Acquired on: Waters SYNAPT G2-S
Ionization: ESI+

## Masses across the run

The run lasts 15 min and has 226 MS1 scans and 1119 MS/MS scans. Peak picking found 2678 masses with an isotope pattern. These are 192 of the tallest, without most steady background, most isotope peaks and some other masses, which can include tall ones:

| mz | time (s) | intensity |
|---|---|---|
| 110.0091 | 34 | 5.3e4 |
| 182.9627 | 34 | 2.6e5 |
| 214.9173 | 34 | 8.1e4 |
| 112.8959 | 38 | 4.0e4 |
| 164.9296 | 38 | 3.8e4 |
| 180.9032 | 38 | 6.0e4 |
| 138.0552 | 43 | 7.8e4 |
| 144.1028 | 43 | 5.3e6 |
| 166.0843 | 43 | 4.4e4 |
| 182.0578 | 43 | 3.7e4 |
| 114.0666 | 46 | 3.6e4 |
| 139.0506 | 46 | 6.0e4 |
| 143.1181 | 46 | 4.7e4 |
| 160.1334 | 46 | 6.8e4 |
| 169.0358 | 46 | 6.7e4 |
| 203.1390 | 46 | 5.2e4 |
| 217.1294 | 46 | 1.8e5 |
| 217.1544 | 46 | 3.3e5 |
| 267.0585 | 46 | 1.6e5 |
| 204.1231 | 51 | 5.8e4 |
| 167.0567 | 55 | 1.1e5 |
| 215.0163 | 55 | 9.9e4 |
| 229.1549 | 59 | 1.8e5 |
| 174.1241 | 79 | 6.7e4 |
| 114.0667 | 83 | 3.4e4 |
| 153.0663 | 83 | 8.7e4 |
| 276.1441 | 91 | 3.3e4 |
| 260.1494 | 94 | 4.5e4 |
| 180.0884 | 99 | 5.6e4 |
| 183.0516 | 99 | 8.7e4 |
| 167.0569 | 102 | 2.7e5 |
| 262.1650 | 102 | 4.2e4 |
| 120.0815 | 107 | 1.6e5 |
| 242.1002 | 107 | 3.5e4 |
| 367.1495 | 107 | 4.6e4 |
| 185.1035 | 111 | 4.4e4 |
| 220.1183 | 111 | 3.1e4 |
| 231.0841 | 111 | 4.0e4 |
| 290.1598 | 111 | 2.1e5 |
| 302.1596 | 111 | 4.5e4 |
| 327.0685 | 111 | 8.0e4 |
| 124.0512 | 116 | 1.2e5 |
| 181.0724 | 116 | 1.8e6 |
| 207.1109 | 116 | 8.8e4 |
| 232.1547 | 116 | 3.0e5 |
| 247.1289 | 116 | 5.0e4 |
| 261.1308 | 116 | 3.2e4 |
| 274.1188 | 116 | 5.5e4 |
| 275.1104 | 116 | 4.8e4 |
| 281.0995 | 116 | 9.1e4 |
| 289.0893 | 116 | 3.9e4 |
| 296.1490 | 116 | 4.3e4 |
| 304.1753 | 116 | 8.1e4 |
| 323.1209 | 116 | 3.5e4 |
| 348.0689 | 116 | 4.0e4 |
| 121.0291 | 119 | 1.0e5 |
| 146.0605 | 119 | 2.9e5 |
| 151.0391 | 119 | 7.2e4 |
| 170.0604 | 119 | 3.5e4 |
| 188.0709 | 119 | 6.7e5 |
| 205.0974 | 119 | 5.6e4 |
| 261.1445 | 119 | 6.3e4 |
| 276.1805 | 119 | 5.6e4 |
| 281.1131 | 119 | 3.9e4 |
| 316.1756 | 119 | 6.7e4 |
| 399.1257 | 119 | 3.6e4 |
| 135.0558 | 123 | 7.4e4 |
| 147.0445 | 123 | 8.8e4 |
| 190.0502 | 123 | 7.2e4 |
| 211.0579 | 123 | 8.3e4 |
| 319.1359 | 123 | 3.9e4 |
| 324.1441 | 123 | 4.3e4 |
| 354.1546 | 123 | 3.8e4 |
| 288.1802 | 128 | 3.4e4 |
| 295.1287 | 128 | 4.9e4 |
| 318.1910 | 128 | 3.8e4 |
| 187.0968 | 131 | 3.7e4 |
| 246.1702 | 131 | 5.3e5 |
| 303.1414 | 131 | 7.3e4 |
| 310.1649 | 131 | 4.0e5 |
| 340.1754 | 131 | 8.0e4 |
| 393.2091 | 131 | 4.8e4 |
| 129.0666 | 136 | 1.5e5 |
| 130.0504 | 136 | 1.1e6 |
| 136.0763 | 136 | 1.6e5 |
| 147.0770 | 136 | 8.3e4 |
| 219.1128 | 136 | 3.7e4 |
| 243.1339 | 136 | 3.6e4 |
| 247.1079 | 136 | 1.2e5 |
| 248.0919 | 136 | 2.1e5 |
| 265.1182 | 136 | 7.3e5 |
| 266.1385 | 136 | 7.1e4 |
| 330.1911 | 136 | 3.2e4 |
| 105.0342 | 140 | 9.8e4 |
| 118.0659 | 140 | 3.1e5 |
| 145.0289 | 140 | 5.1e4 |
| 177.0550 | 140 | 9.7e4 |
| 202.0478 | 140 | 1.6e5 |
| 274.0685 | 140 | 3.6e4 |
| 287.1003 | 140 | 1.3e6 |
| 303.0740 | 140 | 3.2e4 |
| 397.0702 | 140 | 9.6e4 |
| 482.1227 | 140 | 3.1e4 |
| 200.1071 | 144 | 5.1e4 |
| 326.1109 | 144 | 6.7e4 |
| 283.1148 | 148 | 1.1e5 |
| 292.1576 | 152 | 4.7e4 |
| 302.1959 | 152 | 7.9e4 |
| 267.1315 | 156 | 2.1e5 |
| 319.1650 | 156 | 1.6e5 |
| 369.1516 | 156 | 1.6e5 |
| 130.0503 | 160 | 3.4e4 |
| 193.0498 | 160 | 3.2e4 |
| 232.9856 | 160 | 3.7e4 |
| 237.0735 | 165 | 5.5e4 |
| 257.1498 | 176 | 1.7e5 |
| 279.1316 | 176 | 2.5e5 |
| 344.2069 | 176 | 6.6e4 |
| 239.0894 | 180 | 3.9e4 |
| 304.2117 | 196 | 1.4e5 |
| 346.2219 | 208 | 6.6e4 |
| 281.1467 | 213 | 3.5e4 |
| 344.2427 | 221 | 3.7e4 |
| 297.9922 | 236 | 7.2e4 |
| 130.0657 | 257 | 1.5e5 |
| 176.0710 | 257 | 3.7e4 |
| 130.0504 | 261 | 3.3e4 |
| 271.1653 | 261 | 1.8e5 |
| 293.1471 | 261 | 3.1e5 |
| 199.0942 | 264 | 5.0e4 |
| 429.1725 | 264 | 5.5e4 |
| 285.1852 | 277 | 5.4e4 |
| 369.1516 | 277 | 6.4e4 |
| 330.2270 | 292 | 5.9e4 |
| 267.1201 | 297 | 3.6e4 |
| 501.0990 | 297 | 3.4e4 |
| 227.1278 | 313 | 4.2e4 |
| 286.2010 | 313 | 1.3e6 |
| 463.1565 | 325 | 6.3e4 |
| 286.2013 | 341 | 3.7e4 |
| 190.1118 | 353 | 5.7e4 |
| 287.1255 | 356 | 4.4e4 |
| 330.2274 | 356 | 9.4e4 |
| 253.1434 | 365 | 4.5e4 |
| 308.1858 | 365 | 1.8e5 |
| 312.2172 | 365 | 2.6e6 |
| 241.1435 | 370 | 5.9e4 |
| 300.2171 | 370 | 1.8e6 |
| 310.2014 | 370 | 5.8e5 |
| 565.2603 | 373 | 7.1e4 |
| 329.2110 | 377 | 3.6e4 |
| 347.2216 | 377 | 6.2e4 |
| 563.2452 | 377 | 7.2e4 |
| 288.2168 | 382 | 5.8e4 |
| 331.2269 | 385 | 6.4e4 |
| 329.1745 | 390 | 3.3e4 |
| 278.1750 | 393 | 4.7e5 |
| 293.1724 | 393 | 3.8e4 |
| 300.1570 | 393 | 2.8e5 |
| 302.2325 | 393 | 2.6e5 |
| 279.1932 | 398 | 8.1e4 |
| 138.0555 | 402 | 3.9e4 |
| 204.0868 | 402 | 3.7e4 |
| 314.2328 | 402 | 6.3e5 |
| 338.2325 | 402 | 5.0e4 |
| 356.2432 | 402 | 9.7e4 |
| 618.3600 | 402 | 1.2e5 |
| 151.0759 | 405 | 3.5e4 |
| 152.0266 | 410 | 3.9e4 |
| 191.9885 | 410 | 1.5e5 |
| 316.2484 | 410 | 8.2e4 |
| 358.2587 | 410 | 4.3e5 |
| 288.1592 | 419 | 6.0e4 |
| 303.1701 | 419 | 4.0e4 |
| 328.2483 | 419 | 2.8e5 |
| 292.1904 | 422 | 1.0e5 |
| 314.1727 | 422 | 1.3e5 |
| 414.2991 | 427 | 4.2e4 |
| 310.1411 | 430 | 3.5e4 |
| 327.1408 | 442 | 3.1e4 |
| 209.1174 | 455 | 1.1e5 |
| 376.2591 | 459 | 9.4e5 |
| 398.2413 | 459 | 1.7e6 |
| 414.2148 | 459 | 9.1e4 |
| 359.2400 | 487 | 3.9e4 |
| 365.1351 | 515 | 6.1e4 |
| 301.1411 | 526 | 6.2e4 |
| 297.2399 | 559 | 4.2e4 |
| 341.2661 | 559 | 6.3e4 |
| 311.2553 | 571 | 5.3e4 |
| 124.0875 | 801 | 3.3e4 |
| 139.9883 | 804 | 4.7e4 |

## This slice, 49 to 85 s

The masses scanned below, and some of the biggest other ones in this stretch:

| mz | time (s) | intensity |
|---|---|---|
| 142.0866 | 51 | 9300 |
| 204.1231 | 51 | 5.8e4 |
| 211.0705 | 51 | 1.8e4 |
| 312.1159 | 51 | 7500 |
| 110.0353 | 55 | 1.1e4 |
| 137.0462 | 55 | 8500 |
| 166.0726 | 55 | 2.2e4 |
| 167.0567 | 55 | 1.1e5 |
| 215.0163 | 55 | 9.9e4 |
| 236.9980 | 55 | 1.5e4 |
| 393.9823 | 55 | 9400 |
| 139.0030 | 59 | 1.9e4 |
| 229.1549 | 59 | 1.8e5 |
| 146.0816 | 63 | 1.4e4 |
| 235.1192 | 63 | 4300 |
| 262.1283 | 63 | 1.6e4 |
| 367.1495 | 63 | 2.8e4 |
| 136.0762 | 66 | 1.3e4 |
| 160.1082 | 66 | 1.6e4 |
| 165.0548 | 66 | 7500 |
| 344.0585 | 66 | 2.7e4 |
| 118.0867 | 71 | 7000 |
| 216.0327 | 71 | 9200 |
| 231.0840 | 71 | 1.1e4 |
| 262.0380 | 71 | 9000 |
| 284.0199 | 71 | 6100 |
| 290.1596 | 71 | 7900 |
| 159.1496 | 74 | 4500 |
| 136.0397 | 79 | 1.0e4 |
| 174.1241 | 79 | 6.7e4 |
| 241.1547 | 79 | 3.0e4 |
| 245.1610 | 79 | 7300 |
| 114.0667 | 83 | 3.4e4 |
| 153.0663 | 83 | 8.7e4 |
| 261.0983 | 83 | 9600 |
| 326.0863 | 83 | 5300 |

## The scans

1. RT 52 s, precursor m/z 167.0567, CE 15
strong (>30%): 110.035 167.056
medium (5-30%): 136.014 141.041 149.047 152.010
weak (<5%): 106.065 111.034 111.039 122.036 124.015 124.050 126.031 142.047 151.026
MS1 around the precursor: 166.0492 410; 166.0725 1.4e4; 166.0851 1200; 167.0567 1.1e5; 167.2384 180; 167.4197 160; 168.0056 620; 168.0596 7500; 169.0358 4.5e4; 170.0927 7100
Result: Tentatively 1-Methylxanthine, Cn1c(=O)[nH]c2nc[nH]c2c1=O (C6H6N4O2, [M+H]+). Class: Imidazopyrimidines.
Candidates for C6H6N4O2 [M+H]+, with the chance of each:
- 1-Methylxanthine, Cn1c(=O)[nH]c2nc[nH]c2c1=O 64%
- 3-imino-5-methylpyrrolo[3,4-c]pyrazole-4,6-diol, Cn1c(O)c2c(c1O)C(=N)N=N2 5%
- other 31%

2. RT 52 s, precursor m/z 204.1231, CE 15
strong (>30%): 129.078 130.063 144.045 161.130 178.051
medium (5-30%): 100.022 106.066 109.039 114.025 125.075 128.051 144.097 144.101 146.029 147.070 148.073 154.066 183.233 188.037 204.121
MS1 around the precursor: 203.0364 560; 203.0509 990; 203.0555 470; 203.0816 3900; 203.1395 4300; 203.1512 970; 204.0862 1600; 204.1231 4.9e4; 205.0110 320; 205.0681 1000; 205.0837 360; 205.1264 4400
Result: Precursor loses C2H4O2 to 144.101. Tentative composition C9H18NO4+. A better scan would help confirm this. Some main peaks are unassigned, so the spectrum may be mixed.

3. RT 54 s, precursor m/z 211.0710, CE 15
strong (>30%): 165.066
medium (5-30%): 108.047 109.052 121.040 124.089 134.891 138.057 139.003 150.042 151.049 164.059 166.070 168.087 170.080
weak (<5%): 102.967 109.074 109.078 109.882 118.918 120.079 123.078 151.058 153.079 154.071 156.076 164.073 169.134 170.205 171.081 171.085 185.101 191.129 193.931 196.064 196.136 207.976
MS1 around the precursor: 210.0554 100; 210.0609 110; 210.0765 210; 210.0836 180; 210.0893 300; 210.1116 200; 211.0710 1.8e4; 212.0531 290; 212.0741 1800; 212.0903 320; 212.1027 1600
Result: Precursor loses CH2O2 to 165.066. Ion C9H11N2O4+, likely [M+H]+ of C9H10N2O4; structure open. Class: Carboxylic acids and derivatives. A better scan would help confirm this.
Candidates for C9H10N2O4 [M+H]+, with the chance of each:
- 2-[(1-methyl-6-oxopyridine-3-carbonyl)amino]acetic acid, Cn1cc(C(=O)NCC(=O)O)ccc1=O 19%
- other 81%

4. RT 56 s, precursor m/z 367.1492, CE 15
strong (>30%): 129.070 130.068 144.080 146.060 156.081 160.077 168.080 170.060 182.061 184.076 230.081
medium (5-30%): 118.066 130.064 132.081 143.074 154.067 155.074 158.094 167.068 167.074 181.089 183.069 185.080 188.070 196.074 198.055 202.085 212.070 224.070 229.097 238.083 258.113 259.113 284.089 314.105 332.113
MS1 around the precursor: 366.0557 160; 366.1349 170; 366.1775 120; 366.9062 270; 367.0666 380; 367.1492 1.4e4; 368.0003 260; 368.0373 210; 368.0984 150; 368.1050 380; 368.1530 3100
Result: The ion at 184.076 would be the monomer if this is a proton-bound dimer. Precursor loses H2O + NH3 to 332.113. Small ions: 156.081 C11H10N+, 132.081 C9H10N+, 129.070 C10H9+, 118.066 C8H8N+. Candidate ion formulas, none certain: C17H23N2O7+, score 0.45. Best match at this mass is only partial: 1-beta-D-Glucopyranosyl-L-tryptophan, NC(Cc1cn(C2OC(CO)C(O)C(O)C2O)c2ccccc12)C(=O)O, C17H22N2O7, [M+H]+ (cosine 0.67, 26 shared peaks).

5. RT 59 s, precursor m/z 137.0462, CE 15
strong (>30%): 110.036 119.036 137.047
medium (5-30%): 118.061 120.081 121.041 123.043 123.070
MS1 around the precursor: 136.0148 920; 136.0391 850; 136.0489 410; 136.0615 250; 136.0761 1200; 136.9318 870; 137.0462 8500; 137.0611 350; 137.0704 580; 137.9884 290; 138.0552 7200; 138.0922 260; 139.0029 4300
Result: Precursor loses H2O to 119.036, HCN to 110.036. Tentatively Hypoxanthine, Oc1ncnc2nc[nH]c12 (C5H4N4O, [M+H]+).

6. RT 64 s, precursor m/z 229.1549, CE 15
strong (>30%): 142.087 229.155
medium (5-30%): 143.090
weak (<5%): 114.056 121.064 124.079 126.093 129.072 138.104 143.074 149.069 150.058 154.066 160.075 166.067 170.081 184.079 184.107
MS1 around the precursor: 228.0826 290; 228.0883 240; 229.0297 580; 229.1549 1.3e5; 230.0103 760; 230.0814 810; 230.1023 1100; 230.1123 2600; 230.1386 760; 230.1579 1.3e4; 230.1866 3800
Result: Tentatively Tmap, CC(C(=O)N1CCCC1C(=O)[O-])[N+](C)(C)C (C11H21N2O3, [M]+). A better scan would help confirm this.
Candidates for C11H20N2O3 [M]+, with the chance of each:
- Tmap, CC(C(=O)N1CCCC1C(=O)[O-])[N+](C)(C)C 63%
- other 37%

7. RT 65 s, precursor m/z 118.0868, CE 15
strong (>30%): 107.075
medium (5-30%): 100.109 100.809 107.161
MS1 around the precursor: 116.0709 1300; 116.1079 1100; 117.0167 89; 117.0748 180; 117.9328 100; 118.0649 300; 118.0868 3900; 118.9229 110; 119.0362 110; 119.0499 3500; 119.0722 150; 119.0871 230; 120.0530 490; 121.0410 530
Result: Tentative composition C5H12NO2+. A better scan would help confirm this. Some main peaks are unassigned, so the spectrum may be mixed.

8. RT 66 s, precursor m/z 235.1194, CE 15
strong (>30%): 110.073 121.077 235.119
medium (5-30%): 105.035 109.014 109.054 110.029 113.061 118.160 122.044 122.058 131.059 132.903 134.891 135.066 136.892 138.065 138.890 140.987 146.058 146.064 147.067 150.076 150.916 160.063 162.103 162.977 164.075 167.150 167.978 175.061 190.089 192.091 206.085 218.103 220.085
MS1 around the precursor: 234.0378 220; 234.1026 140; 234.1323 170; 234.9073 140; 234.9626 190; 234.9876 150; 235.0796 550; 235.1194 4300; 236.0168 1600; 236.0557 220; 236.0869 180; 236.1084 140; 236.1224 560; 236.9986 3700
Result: Composition C11H15N4O2+; not identified further. A better scan would help confirm this. Some main peaks are unassigned, so the spectrum may be mixed.

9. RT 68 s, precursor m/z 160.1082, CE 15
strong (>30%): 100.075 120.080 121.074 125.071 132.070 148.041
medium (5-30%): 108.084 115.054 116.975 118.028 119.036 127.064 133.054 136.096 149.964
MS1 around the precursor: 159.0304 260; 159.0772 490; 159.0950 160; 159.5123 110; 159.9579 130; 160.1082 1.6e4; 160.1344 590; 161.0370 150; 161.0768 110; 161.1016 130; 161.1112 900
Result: Precursor loses H2O + NH3 to 125.071. Tentative composition C6H14N3O2+. A better scan would help confirm this. Some main peaks are unassigned, so the spectrum may be mixed.

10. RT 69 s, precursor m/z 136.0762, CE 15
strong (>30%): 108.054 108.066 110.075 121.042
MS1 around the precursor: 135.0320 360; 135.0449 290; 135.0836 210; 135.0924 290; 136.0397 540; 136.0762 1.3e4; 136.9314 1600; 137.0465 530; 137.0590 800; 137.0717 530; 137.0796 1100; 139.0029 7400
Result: Tentative composition C8H10NO+. Possibly formed in the source. Some main peaks are unassigned, so the spectrum may be mixed.

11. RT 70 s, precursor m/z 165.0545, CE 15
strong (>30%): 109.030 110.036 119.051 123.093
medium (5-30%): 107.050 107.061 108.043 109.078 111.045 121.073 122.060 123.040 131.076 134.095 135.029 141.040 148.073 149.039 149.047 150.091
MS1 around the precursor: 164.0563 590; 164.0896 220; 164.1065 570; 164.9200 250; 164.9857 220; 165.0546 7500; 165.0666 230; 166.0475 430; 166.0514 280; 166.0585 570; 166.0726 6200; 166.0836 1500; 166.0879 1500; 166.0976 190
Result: Tentative composition C9H9O3+. Some main peaks are unassigned, so the spectrum may be mixed.

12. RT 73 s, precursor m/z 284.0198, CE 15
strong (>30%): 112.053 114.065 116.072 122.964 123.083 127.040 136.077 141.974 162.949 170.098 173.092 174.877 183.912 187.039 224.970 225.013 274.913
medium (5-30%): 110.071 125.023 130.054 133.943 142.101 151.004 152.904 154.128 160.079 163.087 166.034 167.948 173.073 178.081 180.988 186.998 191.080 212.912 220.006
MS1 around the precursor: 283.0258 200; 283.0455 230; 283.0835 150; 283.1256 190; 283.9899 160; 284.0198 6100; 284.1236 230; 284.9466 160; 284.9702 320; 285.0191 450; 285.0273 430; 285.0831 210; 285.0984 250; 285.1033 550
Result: Precursor loses CH2O2 + H2O to 220.006. Composition C9H11NNaO6S+; not identified further. Another ion of the same compound would help confirm this. Some main peaks are unassigned, so the spectrum may be mixed.

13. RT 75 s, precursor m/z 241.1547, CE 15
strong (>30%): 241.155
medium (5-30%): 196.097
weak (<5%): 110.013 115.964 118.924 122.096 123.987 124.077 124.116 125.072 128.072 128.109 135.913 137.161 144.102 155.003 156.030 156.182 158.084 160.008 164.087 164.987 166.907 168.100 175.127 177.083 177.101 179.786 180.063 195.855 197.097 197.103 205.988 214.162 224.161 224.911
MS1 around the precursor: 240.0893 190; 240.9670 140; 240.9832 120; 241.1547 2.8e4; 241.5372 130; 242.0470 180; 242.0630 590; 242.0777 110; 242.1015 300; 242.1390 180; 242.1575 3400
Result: Precursor loses C2H7N to 196.097. Tentative composition C12H21N2O3+. A better scan would help confirm this.

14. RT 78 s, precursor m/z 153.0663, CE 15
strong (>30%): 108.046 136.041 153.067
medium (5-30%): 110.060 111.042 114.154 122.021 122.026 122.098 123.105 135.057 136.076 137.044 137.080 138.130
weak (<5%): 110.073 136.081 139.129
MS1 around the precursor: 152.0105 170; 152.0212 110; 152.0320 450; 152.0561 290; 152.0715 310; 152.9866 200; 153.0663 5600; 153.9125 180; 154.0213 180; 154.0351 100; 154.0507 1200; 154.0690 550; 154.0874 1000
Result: Precursor loses H2O to 135.057, HNCO to 110.060, CH3NO to 108.046. Composition C7H9N2O2+; not identified further. A better scan would help confirm this.

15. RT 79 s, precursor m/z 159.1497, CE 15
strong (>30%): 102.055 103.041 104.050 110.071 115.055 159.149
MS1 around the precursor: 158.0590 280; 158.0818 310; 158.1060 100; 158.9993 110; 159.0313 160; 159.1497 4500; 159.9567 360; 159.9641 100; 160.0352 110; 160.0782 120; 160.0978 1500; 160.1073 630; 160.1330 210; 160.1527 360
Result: Tentative composition C8H19N2O+. Some main peaks are unassigned, so the spectrum may be mixed.

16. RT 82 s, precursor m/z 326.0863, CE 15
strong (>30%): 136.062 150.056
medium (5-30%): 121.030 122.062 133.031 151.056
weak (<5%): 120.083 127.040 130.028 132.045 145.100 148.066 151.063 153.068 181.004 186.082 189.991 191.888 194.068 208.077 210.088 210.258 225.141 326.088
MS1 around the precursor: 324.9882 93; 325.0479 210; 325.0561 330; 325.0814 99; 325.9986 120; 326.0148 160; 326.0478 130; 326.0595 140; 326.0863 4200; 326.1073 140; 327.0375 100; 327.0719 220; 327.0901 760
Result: Precursor loses C6H8O6 to 150.056. Tentative composition C14H16NO8+. A better scan would help confirm this.

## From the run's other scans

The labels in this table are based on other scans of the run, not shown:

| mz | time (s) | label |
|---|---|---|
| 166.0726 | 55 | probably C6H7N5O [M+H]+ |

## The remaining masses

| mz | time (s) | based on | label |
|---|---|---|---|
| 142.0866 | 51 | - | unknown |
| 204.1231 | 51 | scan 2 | tentatively C9H18NO4+ (the spectrum may be mixed) |
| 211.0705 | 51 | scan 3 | probably C9H10N2O4 [M+H]+ |
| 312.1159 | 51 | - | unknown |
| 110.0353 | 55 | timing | probably an in-source fragment of the molecule that gives 167.0567 (tentatively 1-Methylxanthine) |
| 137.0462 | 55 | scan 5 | tentatively Hypoxanthine, C5H4N4O [M+H]+ |
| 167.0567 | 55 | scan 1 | tentatively 1-Methylxanthine, C6H6N4O2 [M+H]+ |
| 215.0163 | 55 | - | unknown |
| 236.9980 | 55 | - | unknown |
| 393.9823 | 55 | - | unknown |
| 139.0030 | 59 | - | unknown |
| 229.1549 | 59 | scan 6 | tentatively Tmap, C11H21N2O3 [M]+ |
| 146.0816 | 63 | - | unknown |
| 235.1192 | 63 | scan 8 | probably C11H15N4O2+ (the spectrum may be mixed) |
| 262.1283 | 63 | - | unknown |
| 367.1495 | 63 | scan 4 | unknown |
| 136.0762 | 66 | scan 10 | tentatively C8H10NO+ (the spectrum may be mixed) |
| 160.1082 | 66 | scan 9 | tentatively C6H14N3O2+ (the spectrum may be mixed) |
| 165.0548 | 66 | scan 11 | tentatively C9H9O3+ (the spectrum may be mixed) |
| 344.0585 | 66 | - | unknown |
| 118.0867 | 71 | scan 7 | tentatively C5H12NO2+ (the spectrum may be mixed) |
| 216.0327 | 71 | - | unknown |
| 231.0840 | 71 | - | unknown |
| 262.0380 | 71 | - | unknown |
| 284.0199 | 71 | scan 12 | probably C9H11NNaO6S+ (the spectrum may be mixed) |
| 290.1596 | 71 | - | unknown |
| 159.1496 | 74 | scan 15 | tentatively C8H19N2O+ (the spectrum may be mixed) |
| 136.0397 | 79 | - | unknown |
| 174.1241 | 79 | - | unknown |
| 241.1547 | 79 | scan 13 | tentatively C12H21N2O3+ |
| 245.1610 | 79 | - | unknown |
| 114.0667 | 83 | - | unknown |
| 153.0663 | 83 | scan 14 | probably C7H9N2O2+ |
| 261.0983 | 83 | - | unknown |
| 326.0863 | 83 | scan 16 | tentatively C14H16NO8+ |

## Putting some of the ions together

- At 55 s, 2 masses probably come from one molecule, tentatively 1-Methylxanthine (C6H6N4O2): 167.0567 [M+H]+ and 110.0353 fragment.